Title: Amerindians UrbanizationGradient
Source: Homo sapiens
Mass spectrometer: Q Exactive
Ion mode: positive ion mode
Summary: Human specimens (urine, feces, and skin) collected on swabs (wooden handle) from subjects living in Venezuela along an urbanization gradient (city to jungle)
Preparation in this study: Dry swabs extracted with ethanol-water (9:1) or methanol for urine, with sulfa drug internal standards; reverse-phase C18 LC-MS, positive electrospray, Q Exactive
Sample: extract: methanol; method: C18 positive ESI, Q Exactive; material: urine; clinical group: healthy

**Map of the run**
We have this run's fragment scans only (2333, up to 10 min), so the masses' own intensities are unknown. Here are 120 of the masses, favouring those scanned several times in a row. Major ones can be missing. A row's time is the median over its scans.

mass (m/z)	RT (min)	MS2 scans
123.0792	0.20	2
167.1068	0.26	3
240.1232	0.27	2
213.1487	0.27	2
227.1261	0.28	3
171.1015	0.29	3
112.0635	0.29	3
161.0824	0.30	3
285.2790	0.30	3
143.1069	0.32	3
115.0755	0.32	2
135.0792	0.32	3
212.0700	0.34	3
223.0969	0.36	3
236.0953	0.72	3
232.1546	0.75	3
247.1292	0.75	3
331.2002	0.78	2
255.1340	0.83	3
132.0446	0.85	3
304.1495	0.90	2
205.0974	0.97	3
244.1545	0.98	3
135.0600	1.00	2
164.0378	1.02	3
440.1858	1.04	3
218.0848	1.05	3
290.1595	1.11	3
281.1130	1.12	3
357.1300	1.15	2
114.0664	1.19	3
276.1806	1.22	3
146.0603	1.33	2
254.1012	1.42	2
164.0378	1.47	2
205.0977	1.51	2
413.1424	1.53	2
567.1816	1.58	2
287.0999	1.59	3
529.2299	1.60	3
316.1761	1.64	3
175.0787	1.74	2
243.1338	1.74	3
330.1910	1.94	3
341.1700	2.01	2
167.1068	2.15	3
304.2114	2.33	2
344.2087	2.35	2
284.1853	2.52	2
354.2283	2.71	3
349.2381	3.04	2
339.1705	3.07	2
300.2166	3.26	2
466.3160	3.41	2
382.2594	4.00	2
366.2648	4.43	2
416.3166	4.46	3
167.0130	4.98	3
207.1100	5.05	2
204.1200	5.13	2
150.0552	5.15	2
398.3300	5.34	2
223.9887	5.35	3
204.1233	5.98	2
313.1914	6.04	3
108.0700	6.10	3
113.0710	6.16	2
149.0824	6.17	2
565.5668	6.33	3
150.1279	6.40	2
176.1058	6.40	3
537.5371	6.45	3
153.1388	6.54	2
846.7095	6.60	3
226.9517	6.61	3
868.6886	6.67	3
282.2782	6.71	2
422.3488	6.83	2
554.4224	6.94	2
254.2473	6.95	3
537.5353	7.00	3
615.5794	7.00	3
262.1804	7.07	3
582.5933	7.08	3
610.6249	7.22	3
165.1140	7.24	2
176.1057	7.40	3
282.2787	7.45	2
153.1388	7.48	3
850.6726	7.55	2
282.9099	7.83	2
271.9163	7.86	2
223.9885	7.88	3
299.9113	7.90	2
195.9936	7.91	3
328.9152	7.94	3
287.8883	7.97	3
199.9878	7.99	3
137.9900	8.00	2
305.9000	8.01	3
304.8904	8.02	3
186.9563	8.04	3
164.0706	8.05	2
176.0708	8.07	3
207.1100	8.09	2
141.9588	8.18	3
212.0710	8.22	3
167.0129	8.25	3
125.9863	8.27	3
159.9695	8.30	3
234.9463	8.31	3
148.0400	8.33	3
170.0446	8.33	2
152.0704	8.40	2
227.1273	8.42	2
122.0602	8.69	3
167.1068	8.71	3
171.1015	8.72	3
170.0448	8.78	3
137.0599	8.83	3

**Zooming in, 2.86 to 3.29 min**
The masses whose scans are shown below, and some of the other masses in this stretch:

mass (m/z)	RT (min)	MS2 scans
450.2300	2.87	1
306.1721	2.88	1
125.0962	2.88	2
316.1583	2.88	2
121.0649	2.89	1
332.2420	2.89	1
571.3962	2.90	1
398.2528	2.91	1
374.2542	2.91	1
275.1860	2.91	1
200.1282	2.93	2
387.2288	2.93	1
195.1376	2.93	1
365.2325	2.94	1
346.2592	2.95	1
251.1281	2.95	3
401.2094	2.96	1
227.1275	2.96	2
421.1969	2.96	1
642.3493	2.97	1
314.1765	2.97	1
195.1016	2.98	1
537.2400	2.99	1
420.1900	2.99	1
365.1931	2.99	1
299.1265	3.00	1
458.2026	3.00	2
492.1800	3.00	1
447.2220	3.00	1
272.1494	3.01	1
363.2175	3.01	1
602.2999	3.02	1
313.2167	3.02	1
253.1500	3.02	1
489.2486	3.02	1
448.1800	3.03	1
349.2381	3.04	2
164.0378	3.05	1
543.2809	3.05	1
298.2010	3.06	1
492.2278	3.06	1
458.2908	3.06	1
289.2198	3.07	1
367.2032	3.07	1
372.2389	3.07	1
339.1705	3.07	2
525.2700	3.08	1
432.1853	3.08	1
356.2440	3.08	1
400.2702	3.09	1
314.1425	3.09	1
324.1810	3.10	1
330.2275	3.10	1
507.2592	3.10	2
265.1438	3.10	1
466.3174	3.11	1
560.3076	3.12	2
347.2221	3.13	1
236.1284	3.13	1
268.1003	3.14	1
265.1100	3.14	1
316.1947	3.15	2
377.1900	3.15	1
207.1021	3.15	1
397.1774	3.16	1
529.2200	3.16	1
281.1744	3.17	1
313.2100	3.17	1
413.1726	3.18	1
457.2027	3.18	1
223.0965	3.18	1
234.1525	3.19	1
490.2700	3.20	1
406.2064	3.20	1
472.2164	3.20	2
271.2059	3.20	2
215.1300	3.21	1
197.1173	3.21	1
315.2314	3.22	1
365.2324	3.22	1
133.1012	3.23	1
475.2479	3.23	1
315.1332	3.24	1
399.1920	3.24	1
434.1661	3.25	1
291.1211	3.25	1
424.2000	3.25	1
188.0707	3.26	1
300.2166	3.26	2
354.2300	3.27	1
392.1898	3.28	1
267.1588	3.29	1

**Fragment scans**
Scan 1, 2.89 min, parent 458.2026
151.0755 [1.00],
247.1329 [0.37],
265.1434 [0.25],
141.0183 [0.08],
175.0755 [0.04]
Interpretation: Likely formula C21H28O10 ([M+NH4]+, ion C21H32NO10+). Likely class: Organooxygen compounds.
Ranked candidates for C21H28O10 [M+NH4]+: gamma-CEHC glucuronide, Cc1c(OC2OC(C(=O)O)C(O)C(O)C2O)cc2c(c1C)OC(C)(CCC(=O)O)CC2 (45%) | something else (55%)
Annotated peaks: m/z 141.0183 C6H5O4+ | m/z 151.0755 C9H11O2+ | m/z 175.0755 C11H11O2+ | m/z 247.1329 C15H19O3+ | m/z 265.1434 C15H21O4+

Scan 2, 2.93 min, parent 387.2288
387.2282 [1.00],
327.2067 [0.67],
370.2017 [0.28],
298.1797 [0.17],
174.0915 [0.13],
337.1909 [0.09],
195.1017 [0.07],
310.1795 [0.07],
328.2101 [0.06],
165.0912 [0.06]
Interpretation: Likely formula C22H30N2O4 ([M+H]+, ion C22H31N2O4+).
Annotated peaks: m/z 165.0912 C10H13O2+ | m/z 174.0915 C11H12NO+ | m/z 195.1017 C11H15O3+ | m/z 298.1797 C19H24NO2+ loss of C3H7NO2 | m/z 310.1795 C20H24NO2+ loss of C2H7NO2 | m/z 327.2067 C20H27N2O2+ loss of C2H4O2 | m/z 337.1909 C21H25N2O2+ | m/z 370.2017 C22H28NO4+ loss of NH3 | m/z 387.2282 C22H31N2O4+ precursor

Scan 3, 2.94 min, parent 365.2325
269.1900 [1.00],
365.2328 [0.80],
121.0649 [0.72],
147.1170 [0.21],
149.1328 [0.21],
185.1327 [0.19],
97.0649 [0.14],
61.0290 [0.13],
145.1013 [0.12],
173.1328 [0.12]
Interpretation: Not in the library, but it fragments like Hydrocortisone (CC12CCC(=O)C=C1CCC1C2C(O)CC2(C)C1CCC2(O)C(=O)CO) offset by +2.0157 = +H2. That gives C21H32O5 ([M+H]+). Treat the relationship as a lead only.
Annotated peaks: m/z 97.0649 C6H9O+ | m/z 121.0649 C8H9O+ | m/z 145.1013 C11H13+ | m/z 147.1170 C11H15+ | m/z 149.1328 C11H17+ | m/z 173.1328 C13H17+ | m/z 185.1327 C14H17+ | m/z 269.1900 C19H25O+ | m/z 365.2328 C21H33O5+ precursor

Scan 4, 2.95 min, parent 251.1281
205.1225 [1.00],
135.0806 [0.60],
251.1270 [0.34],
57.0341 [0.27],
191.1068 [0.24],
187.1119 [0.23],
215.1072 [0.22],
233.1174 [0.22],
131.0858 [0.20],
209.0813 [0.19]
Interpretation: The ion is C14H19O4+.
Annotated peaks: m/z 57.0341 C3H5O+ | m/z 131.0858 C10H11+ | m/z 135.0806 C9H11O+ | m/z 187.1119 C13H15O+ loss of CH2O2 + H2O | m/z 191.1068 C12H15O2+ loss of C2H4O2 | m/z 205.1225 C13H17O2+ loss of CH2O2 | m/z 209.0813 C11H13O4+ loss of C3H6 | m/z 215.1072 C14H15O2+ loss of 2 H2O | m/z 233.1174 C14H17O3+ loss of H2O | m/z 251.1270 C14H19O4+ precursor

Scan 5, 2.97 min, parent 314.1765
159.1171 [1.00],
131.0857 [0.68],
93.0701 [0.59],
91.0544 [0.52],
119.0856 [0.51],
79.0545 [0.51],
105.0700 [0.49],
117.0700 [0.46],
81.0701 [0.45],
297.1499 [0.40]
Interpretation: Neutral losses: NH3 to 297.1499. Ranked ion formulas (unconfirmed): C19H24NO3+ 0.88; C14H29NNaO3S+ 0.12. If right, neutral C19H23NO3, [M+H]+. Assuming C19H24NO3+: peaks explained: 297.1499 C19H21O3+, 159.1171 C12H15+, 131.0857 C10H11+, 119.0856 C9H11+, 117.0700 C9H9+, 105.0700 C8H9+, 93.0701 C7H9+, 91.0544 C7H7+, 81.0701 C6H9+, 79.0545 C6H7+.

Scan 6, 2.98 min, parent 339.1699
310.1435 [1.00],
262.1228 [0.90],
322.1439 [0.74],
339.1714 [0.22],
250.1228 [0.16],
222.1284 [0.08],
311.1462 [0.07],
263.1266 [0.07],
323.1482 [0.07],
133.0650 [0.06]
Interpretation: Likely formula C20H22N2O3 ([M+H]+, ion C20H23N2O3+).
Annotated peaks: m/z 133.0650 C9H9O+ | m/z 222.1284 C16H16N+ | m/z 250.1228 C17H16NO+ loss of C3H7NO2 | m/z 262.1228 C18H16NO+ loss of C2H7NO2 | m/z 310.1435 C19H20NO3+ loss of CH3N | m/z 322.1439 C20H20NO3+ loss of NH3 | m/z 339.1714 C20H23N2O3+ precursor

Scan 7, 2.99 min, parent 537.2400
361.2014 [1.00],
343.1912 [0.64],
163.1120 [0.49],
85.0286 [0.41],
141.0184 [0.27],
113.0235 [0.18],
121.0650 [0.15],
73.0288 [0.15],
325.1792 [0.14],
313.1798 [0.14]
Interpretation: Low-mass fragments fit 113.0235 C5H5O3+, 85.0286 C4H5O2+, 73.0288 C3H5O2+.

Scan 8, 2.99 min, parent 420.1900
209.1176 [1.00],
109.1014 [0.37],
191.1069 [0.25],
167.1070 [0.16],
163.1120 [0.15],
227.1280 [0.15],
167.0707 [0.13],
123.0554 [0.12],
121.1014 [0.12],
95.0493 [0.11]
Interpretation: Low-mass fragments fit 121.1014 C9H13+, 109.1014 C8H13+.

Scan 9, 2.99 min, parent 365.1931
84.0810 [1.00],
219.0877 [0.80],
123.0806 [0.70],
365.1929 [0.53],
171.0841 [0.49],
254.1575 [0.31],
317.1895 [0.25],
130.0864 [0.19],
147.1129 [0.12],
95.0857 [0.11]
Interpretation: Likely formula C16H32N2O3S2 ([M+H]+, ion C16H33N2O3S2+). Likely class: Carboxylic acids and derivatives.
Ranked candidates for C16H32N2O3S2 [M+H]+: CSCCC(CCCCC(=O)NCCCCC(N)C(=O)O)SC (in silico) (18%) | something else (82%)
Annotated peaks: m/z 84.0810 C5H10N+ | m/z 95.0857 C7H11+ | m/z 123.0806 C8H11O+ | m/z 130.0864 C6H12NO2+ | m/z 147.1129 C6H15N2O2+ | m/z 171.0841 C9H15OS+ | m/z 219.0877 C10H19OS2+ | m/z 254.1575 C14H24NOS+ | m/z 317.1895 C15H29N2O3S+ loss of CH4S | m/z 365.1929 C16H33N2O3S2+ precursor

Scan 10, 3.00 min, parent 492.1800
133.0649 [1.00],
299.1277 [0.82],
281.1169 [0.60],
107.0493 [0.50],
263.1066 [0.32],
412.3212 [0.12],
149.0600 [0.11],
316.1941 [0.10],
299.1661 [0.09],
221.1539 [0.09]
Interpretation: Unknown.

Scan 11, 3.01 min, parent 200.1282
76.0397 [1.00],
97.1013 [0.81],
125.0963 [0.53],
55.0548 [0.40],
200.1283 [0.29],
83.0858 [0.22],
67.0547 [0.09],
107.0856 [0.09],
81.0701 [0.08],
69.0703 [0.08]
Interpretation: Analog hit: 3-hydroxynonanoyl glycine | CCCCCCC(O)CC(=O)NCC(=O)O | [M+H-H2O]+ | delta -14.0157 | -CH2. That gives C10H18NO3+. The scaffold is a hypothesis.
Annotated peaks: m/z 55.0548 C4H7+ | m/z 67.0547 C5H7+ | m/z 69.0703 C5H9+ | m/z 76.0397 C2H6NO2+ | m/z 81.0701 C6H9+ | m/z 83.0858 C6H11+ | m/z 97.1013 C7H13+ | m/z 107.0856 C8H11+ loss of C2H7NO3 | m/z 125.0963 C8H13O+ loss of C2H5NO2 | m/z 200.1283 C10H18NO3+ precursor

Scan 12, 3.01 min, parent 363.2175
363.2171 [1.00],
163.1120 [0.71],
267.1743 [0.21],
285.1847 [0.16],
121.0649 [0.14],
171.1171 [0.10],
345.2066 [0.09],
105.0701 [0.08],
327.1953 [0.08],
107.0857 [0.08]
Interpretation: Tentative: Hydrocortisone (C21H30O5, [M+H]+), CC12CCC(=O)C=C1CCC1C2C(O)CC2(C)C1CCC2(O)C(=O)CO, or a close isomer.
Annotated peaks: m/z 105.0701 C8H9+ | m/z 121.0649 C8H9O+ | m/z 163.1120 C11H15O+ | m/z 171.1171 C13H15+ | m/z 267.1743 C19H23O+ | m/z 327.1953 C21H27O3+ loss of 2 H2O | m/z 345.2066 C21H29O4+ loss of H2O | m/z 363.2171 C21H31O5+ precursor

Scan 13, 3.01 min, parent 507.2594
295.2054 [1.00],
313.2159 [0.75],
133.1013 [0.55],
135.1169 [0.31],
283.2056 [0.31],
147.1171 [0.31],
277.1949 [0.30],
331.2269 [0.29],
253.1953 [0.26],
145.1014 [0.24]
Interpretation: The ion is C27H39O9+. Likely class: Steroids and steroid derivatives.
Ranked candidates: Cortolone-3-glucuronide, CC12CC(OC3OC(C(=O)O)C(O)C(O)C3O)CCC1CCC1C2C(=O)CC2(C)C1CCC2(O)C(O)CO as [M+H-2H2O]+ (18%) | CC12CCC(OC3OC(C(=O)O)C(O)C(O)C3O)CC1CCC1C2C(O)CC2(C)C1CCC2(O)C(=O)CO as [M+H-2H2O]+ (11%) | CC12CC(=O)C3C(CCC4CC(OC5OC(C(=O)O)C(O)C(O)C5O)CCC43C)C1CCC2C(=O)CO as [M+H-H2O]+ (6%) | CC12CC(=O)C3C(CCC4CC(O)CCC43C)C1CCC2C(=O)COC1OC(C(=O)O)C(O)C(O)C1O as [M+H-H2O]+ (4%) | something else (61%)
Annotated peaks: m/z 133.1013 C10H13+ | m/z 135.1169 C10H15+ | m/z 145.1014 C11H13+ | m/z 147.1171 C11H15+ | m/z 253.1953 C19H25+ | m/z 277.1949 C21H25+ | m/z 283.2056 C20H27O+ | m/z 295.2054 C21H27O+ | m/z 313.2159 C21H29O2+ | m/z 331.2269 C21H31O3+

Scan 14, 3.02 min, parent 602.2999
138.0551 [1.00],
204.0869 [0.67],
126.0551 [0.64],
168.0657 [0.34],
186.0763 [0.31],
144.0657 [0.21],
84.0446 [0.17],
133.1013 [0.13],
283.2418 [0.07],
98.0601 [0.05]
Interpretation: Tentative composition C29H48NO10S+.
Annotated peaks: m/z 84.0446 C4H6NO+ | m/z 98.0601 C5H8NO+ | m/z 126.0551 C6H8NO2+ | m/z 133.1013 C10H13+ | m/z 138.0551 C7H8NO2+ | m/z 144.0657 C6H10NO3+ | m/z 168.0657 C8H10NO3+ | m/z 186.0763 C8H12NO4+ | m/z 204.0869 C8H14NO5+ | m/z 283.2418 C21H31+

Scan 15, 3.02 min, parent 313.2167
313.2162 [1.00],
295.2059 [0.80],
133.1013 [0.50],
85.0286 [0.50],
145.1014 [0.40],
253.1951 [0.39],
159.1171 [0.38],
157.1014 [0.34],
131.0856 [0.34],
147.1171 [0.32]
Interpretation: The ion is C21H29O2+.
Annotated peaks: m/z 85.0286 C4H5O2+ | m/z 131.0856 C10H11+ | m/z 133.1013 C10H13+ | m/z 145.1014 C11H13+ | m/z 147.1171 C11H15+ | m/z 157.1014 C12H13+ | m/z 159.1171 C12H15+ | m/z 253.1951 C19H25+ loss of C2H4O2 | m/z 295.2059 C21H27O+ loss of H2O | m/z 313.2162 C21H29O2+ precursor

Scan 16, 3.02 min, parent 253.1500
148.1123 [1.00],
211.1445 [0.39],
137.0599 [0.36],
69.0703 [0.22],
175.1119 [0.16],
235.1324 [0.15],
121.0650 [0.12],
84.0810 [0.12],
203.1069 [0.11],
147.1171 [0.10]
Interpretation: Low-mass fragments fit 148.1123 C10H14N+, 84.0810 C5H10N+.

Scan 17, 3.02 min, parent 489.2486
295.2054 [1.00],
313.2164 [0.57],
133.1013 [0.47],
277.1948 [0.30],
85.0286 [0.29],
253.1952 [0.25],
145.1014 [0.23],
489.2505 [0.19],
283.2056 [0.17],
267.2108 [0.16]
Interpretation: The ion is C27H37O8+. Likely class: Steroids and steroid derivatives.
Ranked candidates: CC12CC(=O)C3C(CCC4CC(O)CCC43C)C1CCC2C(=O)COC1OC(C(=O)O)C(O)C(O)C1O as [M+H-2H2O]+ (13%) | C#CC1(OC2OC(C(=O)O)C(O)C(O)C2O)CCC2C3CCC4=CC(=O)CCC4C3CCC21CC as [M+H]+ (3%) | CC12CC(=O)C3C(CCC4CC(OC5OC(C(=O)O)C(O)C(O)C5O)CCC43C)C1CCC2C(=O)CO as [M+H-2H2O]+ (3%) | something else (81%)
Annotated peaks: m/z 85.0286 C4H5O2+ | m/z 133.1013 C10H13+ | m/z 145.1014 C11H13+ | m/z 253.1952 C19H25+ | m/z 267.2108 C20H27+ | m/z 277.1948 C21H25+ | m/z 283.2056 C20H27O+ | m/z 295.2054 C21H27O+ | m/z 313.2164 C21H29O2+ | m/z 489.2505 C27H37O8+ precursor

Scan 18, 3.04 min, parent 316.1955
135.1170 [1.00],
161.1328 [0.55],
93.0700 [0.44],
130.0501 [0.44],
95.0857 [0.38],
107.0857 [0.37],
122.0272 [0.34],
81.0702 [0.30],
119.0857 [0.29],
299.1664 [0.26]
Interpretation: The ion is C16H30NO3S+.
Annotated peaks: m/z 81.0702 C6H9+ | m/z 93.0700 C7H9+ | m/z 95.0857 C7H11+ | m/z 107.0857 C8H11+ | m/z 119.0857 C9H11+ | m/z 122.0272 C3H8NO2S+ | m/z 130.0501 C5H8NO3+ | m/z 135.1170 C10H15+ | m/z 161.1328 C12H17+ | m/z 299.1664 C16H27O3S+ loss of NH3

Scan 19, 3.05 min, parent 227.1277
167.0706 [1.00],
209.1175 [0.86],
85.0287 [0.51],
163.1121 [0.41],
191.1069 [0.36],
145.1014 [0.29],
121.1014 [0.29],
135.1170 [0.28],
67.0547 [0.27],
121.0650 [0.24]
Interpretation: Likely formula C12H18O4 ([M+H]+, ion C12H19O4+).
Annotated peaks: m/z 67.0547 C5H7+ | m/z 85.0287 C4H5O2+ | m/z 121.0650 C8H9O+ | m/z 121.1014 C9H13+ | m/z 135.1170 C10H15+ loss of C2H4O4 | m/z 145.1014 C11H13+ | m/z 163.1121 C11H15O+ loss of CH2O2 + H2O | m/z 167.0706 C9H11O3+ loss of C3H8O | m/z 191.1069 C12H15O2+ loss of 2 H2O | m/z 209.1175 C12H17O3+ loss of H2O

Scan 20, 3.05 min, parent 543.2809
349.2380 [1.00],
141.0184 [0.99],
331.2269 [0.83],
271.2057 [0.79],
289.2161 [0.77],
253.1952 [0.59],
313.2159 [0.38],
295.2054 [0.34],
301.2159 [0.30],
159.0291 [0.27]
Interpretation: Likely formula C27H42O11 ([M+H]+, ion C27H43O11+). Likely class: Steroids and steroid derivatives.
Ranked candidates for C27H42O11 [M+H]+: CC12CCC(OC3OC(C(=O)O)C(O)C(O)C3O)CC1CCC1C2C(=O)CC2(C)C1CCC2(O)C(O)CO (16%) | Cortolone-3-glucuronide, CC12CC(OC3OC(C(=O)O)C(O)C(O)C3O)CCC1CCC1C2C(=O)CC2(C)C1CCC2(O)C(O)CO (7%) | CC12CCC(O)CC1CCC1C2C(O)CC2(C)C1CCC2(O)C(=O)COC1OC(C(=O)O)C(O)C(O)C1O (4%) | something else (73%)
Annotated peaks: m/z 141.0184 C6H5O4+ | m/z 159.0291 C6H7O5+ | m/z 253.1952 C19H25+ | m/z 271.2057 C19H27O+ | m/z 289.2161 C19H29O2+ | m/z 295.2054 C21H27O+ | m/z 301.2159 C20H29O2+ | m/z 313.2159 C21H29O2+ | m/z 331.2269 C21H31O3+ | m/z 349.2380 C21H33O4+

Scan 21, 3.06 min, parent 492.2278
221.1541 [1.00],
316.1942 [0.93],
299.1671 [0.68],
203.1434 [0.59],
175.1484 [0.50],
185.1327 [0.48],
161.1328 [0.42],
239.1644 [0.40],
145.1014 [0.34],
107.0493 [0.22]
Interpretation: Neutral losses: C6H8O6 to 316.1942. Low-mass fragments fit 161.1328 C12H17+, 145.1014 C11H13+. Ranked ion formulas (unconfirmed): C22H38NO9S+ 0.10.

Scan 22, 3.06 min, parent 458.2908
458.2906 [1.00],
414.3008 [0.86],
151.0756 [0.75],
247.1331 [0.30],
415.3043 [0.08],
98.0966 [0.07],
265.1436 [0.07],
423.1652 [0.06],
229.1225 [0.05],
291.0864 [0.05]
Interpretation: Tentative composition C27H40NO5+.
Annotated peaks: m/z 98.0966 C6H12N+ | m/z 151.0756 C9H11O2+ | m/z 229.1225 C15H17O2+ | m/z 247.1331 C15H19O3+ | m/z 265.1436 C15H21O4+ | m/z 414.3008 C26H40NO3+ loss of CO2 | m/z 458.2906 C27H40NO5+ precursor

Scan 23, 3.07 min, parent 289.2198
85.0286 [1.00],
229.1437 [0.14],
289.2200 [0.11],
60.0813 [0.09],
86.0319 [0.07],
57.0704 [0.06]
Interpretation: Tentative composition C15H30NO4+. What was isolated is the M+1 isotope of that ion.

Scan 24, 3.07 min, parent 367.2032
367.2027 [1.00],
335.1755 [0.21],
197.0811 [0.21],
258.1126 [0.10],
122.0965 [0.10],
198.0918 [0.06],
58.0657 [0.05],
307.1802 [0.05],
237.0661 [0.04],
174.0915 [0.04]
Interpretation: Likely formula C22H26N2O3 ([M+H]+, ion C22H27N2O3+).
Annotated peaks: m/z 58.0657 C3H8N+ | m/z 122.0965 C8H12N+ | m/z 174.0915 C11H12NO+ | m/z 198.0918 C13H12NO+ | m/z 237.0661 C14H9N2O2+ | m/z 258.1126 C15H16NO3+ | m/z 307.1802 C20H23N2O+ loss of C2H4O2 | m/z 335.1755 C21H23N2O2+ loss of CH4O | m/z 367.2027 C22H27N2O3+ precursor

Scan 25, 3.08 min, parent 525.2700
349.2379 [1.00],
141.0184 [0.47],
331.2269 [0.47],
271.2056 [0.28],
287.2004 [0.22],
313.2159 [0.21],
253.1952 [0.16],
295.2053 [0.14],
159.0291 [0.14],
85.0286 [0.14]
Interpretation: Comes out with scan 20, and together they fit one molecule, C27H42O11, as [M+H]+ there and [M+H-H2O]+ here. Going by this scan only: [M+H]+ of C27H40O10; a weak lead is CC12CC(=O)C3C(CCC4CC(O)CCC43C)C1CCC2C(=O)COC1OC(C(=O)O)C(O)C(O)C1O or something close to it. Likely class: Steroids and steroid derivatives.
Ranked candidates for C27H40O10 [M+H]+: CC12CC(=O)C3C(CCC4CC(O)CCC43C)C1CCC2C(=O)COC1OC(C(=O)O)C(O)C(O)C1O (28%) | something else (72%)
Annotated peaks: m/z 85.0286 C4H5O2+ | m/z 141.0184 C6H5O4+ | m/z 159.0291 C6H7O5+ | m/z 253.1952 C19H25+ | m/z 271.2056 C19H27O+ | m/z 287.2004 C19H27O2+ | m/z 295.2053 C21H27O+ | m/z 313.2159 C21H29O2+ | m/z 331.2269 C21H31O3+ | m/z 349.2379 C21H33O4+

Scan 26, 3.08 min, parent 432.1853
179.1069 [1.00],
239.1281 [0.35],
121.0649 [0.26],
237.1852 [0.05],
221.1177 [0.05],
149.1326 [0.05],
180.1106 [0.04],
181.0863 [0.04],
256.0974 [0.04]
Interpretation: Ranked ion formulas (unconfirmed): C23H30NO5S+ 0.11.

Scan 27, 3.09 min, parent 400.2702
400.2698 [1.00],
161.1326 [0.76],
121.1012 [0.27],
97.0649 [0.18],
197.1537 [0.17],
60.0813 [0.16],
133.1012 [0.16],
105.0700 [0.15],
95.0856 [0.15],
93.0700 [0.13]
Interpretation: A weak lead: CAR 14:2;O2, C21H37NO6, [M+H]+.
Annotated peaks: m/z 60.0813 C3H10N+ | m/z 93.0700 C7H9+ | m/z 95.0856 C7H11+ | m/z 97.0649 C6H9O+ | m/z 105.0700 C8H9+ | m/z 121.1012 C9H13+ | m/z 133.1012 C10H13+ | m/z 161.1326 C12H17+ | m/z 197.1537 C12H21O2+ | m/z 400.2698 C21H38NO6+ precursor

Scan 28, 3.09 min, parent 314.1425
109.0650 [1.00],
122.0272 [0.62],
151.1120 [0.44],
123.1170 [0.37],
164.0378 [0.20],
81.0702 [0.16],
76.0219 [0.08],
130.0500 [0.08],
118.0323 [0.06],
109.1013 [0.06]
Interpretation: Likely formula C15H23NO4S ([M+H]+, ion C15H24NO4S+). Likely class: Carboxylic acids and derivatives.
Annotated peaks: m/z 76.0219 C2H6NS+ | m/z 81.0702 C6H9+ | m/z 109.0650 C7H9O+ | m/z 109.1013 C8H13+ | m/z 118.0323 C4H8NOS+ | m/z 122.0272 C3H8NO2S+ | m/z 123.1170 C9H15+ | m/z 130.0500 C5H8NO3+ | m/z 151.1120 C10H15O+ | m/z 164.0378 C5H10NO3S+

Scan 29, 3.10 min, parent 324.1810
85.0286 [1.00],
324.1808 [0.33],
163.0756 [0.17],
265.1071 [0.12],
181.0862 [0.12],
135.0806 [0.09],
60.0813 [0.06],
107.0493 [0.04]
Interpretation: The ion is C17H26NO5+. Likely class: Fatty Acyls.
Annotated peaks: m/z 60.0813 C3H10N+ | m/z 85.0286 C4H5O2+ | m/z 107.0493 C7H7O+ | m/z 135.0806 C9H11O+ | m/z 163.0756 C10H11O2+ | m/z 181.0862 C10H13O3+ | m/z 265.1071 C14H17O5+ loss of C3H9N | m/z 324.1808 C17H26NO5+ precursor

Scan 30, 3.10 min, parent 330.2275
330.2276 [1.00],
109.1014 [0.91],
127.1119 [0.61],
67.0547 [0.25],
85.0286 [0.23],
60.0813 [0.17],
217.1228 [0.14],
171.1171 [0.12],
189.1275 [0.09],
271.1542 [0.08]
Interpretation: Likely formula C17H31NO5 ([M+H]+, ion C17H32NO5+).
Annotated peaks: m/z 60.0813 C3H10N+ | m/z 67.0547 C5H7+ | m/z 85.0286 C4H5O2+ | m/z 109.1014 C8H13+ | m/z 127.1119 C8H15O+ | m/z 171.1171 C13H15+ | m/z 217.1228 C14H17O2+ | m/z 271.1542 C14H23O5+ loss of C3H9N | m/z 330.2276 C17H32NO5+ precursor

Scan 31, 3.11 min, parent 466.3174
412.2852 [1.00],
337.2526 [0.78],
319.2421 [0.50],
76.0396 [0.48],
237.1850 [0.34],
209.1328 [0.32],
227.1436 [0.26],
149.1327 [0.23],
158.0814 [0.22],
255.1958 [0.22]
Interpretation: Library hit: glycocholic acid; C26H43NO6; [M+H]+; CC(CCC(O)=NCC(=O)O)C1CCC2C3C(O)CC4CC(O)CCC4(C)C3CC(O)C12C.
Annotated peaks: m/z 76.0396 C2H6NO2+ | m/z 158.0814 C7H12NO3+ | m/z 209.1328 C16H17+ | m/z 227.1436 C16H19O+ | m/z 319.2421 C24H31+ | m/z 337.2526 C24H33O+ | m/z 412.2852 C26H38NO3+ loss of 3 H2O

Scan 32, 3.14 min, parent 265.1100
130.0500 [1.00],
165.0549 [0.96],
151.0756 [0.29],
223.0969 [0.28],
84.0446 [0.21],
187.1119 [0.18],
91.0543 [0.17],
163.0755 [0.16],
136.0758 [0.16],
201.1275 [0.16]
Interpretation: The ion is C11H21O5S+. This ion alone may not settle the call. Some main peaks are unassigned, so the spectrum may be mixed.

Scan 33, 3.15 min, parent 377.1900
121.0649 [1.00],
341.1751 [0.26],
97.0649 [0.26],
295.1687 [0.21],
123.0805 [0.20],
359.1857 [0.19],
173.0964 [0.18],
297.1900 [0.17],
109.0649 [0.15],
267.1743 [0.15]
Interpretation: Ranked ion formulas (unconfirmed): C20H29N2O3S+ 0.28.

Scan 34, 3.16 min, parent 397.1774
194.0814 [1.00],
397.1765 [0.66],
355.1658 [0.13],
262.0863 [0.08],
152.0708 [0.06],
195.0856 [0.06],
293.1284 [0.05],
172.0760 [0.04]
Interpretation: Likely formula C22H24N2O5 ([M+H]+, ion C22H25N2O5+).
Annotated peaks: m/z 152.0708 C8H10NO2+ | m/z 172.0760 C11H10NO+ | m/z 194.0814 C10H12NO3+ | m/z 262.0863 C17H12NO2+ | m/z 293.1284 C18H17N2O2+ | m/z 355.1658 C20H23N2O4+ loss of C2H2O | m/z 397.1765 C22H25N2O5+ precursor

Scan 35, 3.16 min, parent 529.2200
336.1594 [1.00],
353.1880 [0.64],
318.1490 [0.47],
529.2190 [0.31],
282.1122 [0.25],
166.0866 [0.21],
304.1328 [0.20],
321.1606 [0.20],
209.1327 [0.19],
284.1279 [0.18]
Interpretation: Neutral losses: C6H8O6 to 353.1880.

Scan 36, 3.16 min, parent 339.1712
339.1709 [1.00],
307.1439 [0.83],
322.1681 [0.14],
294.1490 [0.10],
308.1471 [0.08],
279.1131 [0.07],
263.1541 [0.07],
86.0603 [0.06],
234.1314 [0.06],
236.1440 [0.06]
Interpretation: Likely formula C20H22N2O3 ([M+H]+, ion C20H23N2O3+).
Ranked candidates for C20H22N2O3 [M+H]+: CC=C1C[N+]2([O-])CCc3c4n(c5ccccc35)C(C(=O)OC)C1CC42 (16%) | Condylocarpine N-oxide, CC=C1C2CC[N+]3([O-])CCC4(C(=Nc5ccccc54)C2C(=O)OC)C13 (16%) | CC=C1C[N+]2([O-])CCC34C(=C2CC1C3C(=O)OC)N=C1C=CC=CC14 (9%) | something else (59%)
Annotated peaks: m/z 86.0603 C4H8NO+ | m/z 236.1440 C17H18N+ | m/z 263.1541 C18H19N2+ loss of C2H4O3 | m/z 279.1131 C17H15N2O2+ loss of C3H8O | m/z 294.1490 C19H20NO2+ loss of CH3NO | m/z 307.1439 C19H19N2O2+ loss of CH4O | m/z 322.1681 C20H22N2O2+• | m/z 339.1709 C20H23N2O3+ precursor

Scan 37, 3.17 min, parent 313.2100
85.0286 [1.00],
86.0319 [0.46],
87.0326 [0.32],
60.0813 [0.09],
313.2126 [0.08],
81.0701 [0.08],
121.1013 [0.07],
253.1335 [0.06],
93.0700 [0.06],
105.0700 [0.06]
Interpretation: Low-mass fragments fit 105.0700 C8H9+, 93.0700 C7H9+, 85.0286 C4H5O2+, 81.0701 C6H9+, 60.0813 C3H10N+. Commonly read as 85.0286 (the acylcarnitine marker), though other structures fit.

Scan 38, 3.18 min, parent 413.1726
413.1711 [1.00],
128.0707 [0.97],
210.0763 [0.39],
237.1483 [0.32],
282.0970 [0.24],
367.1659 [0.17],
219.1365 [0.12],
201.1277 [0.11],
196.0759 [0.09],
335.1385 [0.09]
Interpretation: Neutral losses: CH2O2 to 367.1659. Ranked ion formulas (unconfirmed): C22H25N2O6+ 0.45.

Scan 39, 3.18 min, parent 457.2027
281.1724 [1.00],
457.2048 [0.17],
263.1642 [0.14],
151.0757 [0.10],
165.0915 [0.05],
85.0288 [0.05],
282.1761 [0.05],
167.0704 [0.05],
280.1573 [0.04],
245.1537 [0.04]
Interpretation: Tentative composition C20H34NaO10+.
Annotated peaks: m/z 85.0288 C4H5O2+ | m/z 151.0757 C9H11O2+ | m/z 165.0915 C10H13O2+ | m/z 167.0704 C9H11O3+ | m/z 245.1537 C16H21O2+ | m/z 263.1642 C16H23O3+ | m/z 281.1724 C14H26NaO4+ | m/z 457.2048 C20H34NaO10+ precursor

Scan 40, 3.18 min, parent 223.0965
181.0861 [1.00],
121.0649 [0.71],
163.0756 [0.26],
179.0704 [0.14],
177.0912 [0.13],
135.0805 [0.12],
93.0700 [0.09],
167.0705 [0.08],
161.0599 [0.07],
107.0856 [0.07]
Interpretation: The ion is C12H15O4+.
Annotated peaks: m/z 93.0700 C7H9+ | m/z 107.0856 C8H11+ | m/z 121.0649 C8H9O+ | m/z 135.0805 C9H11O+ loss of C3H4O3 | m/z 161.0599 C10H9O2+ loss of C2H6O2 | m/z 163.0756 C10H11O2+ loss of C2H4O2 | m/z 167.0705 C9H11O3+ loss of C3H4O | m/z 177.0912 C11H13O2+ loss of CH2O2 | m/z 179.0704 C10H11O3+ loss of C2H4O | m/z 181.0861 C10H13O3+ loss of C2H2O

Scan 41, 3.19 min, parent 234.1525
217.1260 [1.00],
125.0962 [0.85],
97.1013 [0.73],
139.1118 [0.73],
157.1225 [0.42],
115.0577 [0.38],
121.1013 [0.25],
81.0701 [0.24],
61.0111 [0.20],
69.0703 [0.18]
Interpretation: Likely formula C11H20O2S ([M+NH4]+, ion C11H24NO2S+).
Annotated peaks: m/z 61.0111 C2H5S+ | m/z 69.0703 C5H9+ | m/z 81.0701 C6H9+ | m/z 97.1013 C7H13+ | m/z 115.0577 C6H11S+ | m/z 121.1013 C9H13+ | m/z 125.0962 C8H13O+ | m/z 139.1118 C9H15O+ | m/z 157.1225 C9H17O2+ loss of C2H7NS | m/z 217.1260 C11H21O2S+ loss of NH3

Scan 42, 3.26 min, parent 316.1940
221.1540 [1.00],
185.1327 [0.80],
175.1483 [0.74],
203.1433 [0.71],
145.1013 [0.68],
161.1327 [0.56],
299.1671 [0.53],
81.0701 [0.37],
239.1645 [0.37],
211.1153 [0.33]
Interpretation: Tentative composition C16H30NO3S+.
Annotated peaks: m/z 81.0701 C6H9+ | m/z 145.1013 C11H13+ | m/z 161.1327 C12H17+ | m/z 175.1483 C13H19+ | m/z 185.1327 C14H17+ | m/z 203.1433 C14H19O+ | m/z 211.1153 C12H19OS+ | m/z 221.1540 C14H21O2+ | m/z 239.1645 C14H23O3+ loss of C2H7NS | m/z 299.1671 C16H27O3S+ loss of NH3

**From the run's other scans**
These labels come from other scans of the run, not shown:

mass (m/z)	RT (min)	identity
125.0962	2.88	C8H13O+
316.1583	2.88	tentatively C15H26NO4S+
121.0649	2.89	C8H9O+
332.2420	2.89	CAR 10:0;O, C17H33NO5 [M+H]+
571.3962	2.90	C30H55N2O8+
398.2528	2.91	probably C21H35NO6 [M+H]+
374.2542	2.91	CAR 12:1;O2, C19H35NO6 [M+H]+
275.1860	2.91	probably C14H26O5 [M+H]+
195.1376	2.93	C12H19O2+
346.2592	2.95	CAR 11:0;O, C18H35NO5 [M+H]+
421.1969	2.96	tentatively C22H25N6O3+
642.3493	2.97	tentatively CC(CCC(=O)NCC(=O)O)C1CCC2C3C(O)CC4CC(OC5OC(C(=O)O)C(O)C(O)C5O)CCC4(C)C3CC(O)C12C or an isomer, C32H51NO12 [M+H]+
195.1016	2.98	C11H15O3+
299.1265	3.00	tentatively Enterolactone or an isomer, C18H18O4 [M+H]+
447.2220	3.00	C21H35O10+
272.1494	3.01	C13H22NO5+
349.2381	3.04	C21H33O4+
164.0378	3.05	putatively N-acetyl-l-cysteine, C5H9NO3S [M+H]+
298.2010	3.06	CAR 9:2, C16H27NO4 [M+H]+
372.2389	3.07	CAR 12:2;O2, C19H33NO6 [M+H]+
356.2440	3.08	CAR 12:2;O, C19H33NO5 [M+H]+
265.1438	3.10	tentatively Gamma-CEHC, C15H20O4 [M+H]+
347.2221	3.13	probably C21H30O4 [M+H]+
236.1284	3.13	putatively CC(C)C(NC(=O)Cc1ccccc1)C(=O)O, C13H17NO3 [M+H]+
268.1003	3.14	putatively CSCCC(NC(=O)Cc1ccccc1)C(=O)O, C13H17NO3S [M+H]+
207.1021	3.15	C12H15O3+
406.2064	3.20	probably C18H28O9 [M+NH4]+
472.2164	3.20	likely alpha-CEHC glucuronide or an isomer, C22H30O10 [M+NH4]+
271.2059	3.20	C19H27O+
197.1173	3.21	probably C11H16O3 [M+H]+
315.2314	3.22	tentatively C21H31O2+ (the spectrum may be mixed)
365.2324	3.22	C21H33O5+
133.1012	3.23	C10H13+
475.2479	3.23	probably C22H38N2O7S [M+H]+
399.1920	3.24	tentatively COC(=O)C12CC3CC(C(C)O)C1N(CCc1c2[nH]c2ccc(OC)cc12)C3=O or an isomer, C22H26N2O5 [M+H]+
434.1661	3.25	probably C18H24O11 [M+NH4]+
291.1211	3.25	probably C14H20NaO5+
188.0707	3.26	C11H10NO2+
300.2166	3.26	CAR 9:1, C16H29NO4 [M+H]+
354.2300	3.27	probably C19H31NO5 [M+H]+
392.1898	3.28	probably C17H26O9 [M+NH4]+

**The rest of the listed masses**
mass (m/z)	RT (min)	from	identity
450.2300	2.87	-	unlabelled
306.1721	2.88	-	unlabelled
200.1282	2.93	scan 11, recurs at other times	C10H18NO3+ (perhaps background, or a peak's tail)
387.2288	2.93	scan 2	probably C22H30N2O4 [M+H]+
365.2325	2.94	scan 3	probably C21H32O5 [M+H]+
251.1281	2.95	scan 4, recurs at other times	C14H19O4+ (perhaps background, or a peak's tail)
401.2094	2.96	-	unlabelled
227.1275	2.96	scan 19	probably C12H18O4 [M+H]+
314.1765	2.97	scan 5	unlabelled
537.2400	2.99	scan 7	unlabelled
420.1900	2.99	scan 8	unlabelled
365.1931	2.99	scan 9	probably C16H32N2O3S2 [M+H]+
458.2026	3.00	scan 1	probably C21H28O10 [M+NH4]+
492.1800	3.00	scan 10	unlabelled
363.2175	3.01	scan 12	tentatively Hydrocortisone or an isomer, C21H30O5 [M+H]+
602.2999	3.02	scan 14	tentatively C29H48NO10S+
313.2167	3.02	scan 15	C21H29O2+
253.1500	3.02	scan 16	unlabelled
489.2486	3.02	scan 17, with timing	probably [M+H-2H2O]+ of the molecule that gives 525.2700 (C27H40O10)
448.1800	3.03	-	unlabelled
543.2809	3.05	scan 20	probably C27H42O11 [M+H]+
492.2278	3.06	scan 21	unlabelled
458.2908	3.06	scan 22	tentatively C27H40NO5+
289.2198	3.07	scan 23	perhaps an isotope peak of C15H30NO4+
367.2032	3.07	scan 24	probably C22H26N2O3 [M+H]+
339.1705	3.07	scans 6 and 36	probably C20H22N2O3 [M+H]+
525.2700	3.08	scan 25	tentatively CC12CC(=O)C3C(CCC4CC(O)CCC43C)C1CCC2C(=O)COC1OC(C(=O)O)C(O)C(O)C1O or an isomer, C27H40O10 [M+H]+
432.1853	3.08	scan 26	unlabelled
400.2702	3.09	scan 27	tentatively CAR 14:2;O2, C21H37NO6 [M+H]+
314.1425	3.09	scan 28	probably C15H23NO4S [M+H]+
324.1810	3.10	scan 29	C17H26NO5+
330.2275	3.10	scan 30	probably C17H31NO5 [M+H]+
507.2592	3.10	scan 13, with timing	probably [M+H-H2O]+ of the molecule that gives 525.2700 (C27H40O10)
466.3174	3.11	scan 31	putatively glycocholic acid, C26H43NO6 [M+H]+
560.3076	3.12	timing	probably [M+NH4]+ of the molecule that gives 543.2809 (C27H42O11)
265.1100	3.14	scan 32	probably C11H21O5S+ (the spectrum may be mixed)
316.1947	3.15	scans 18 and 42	C16H30NO3S+
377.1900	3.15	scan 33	unlabelled
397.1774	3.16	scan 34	probably C22H24N2O5 [M+H]+
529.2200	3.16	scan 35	unlabelled
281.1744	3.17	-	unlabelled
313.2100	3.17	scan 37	unlabelled
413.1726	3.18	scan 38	unlabelled
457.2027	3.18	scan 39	tentatively C20H34NaO10+
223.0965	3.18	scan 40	C12H15O4+
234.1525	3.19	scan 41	probably C11H20O2S [M+NH4]+
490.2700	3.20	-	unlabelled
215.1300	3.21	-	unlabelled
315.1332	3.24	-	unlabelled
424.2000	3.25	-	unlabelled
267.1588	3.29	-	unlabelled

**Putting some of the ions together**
- At 3.05 min, 2 masses probably come from one molecule, C27H42O11: 543.2809 [M+H]+ and 560.3076 [M+NH4]+.
- At 3.08 min, 3 masses probably come from one molecule, tentatively CC12CC(=O)C3C(CCC4CC(O)CCC43C)C1CCC2C(=O)COC1OC(C(=O)O)C(O)C(O)C1O or an isomer (C27H40O10): 525.2700 [M+H]+, 507.2592 [M+H-H2O]+ and 489.2486 [M+H-2H2O]+.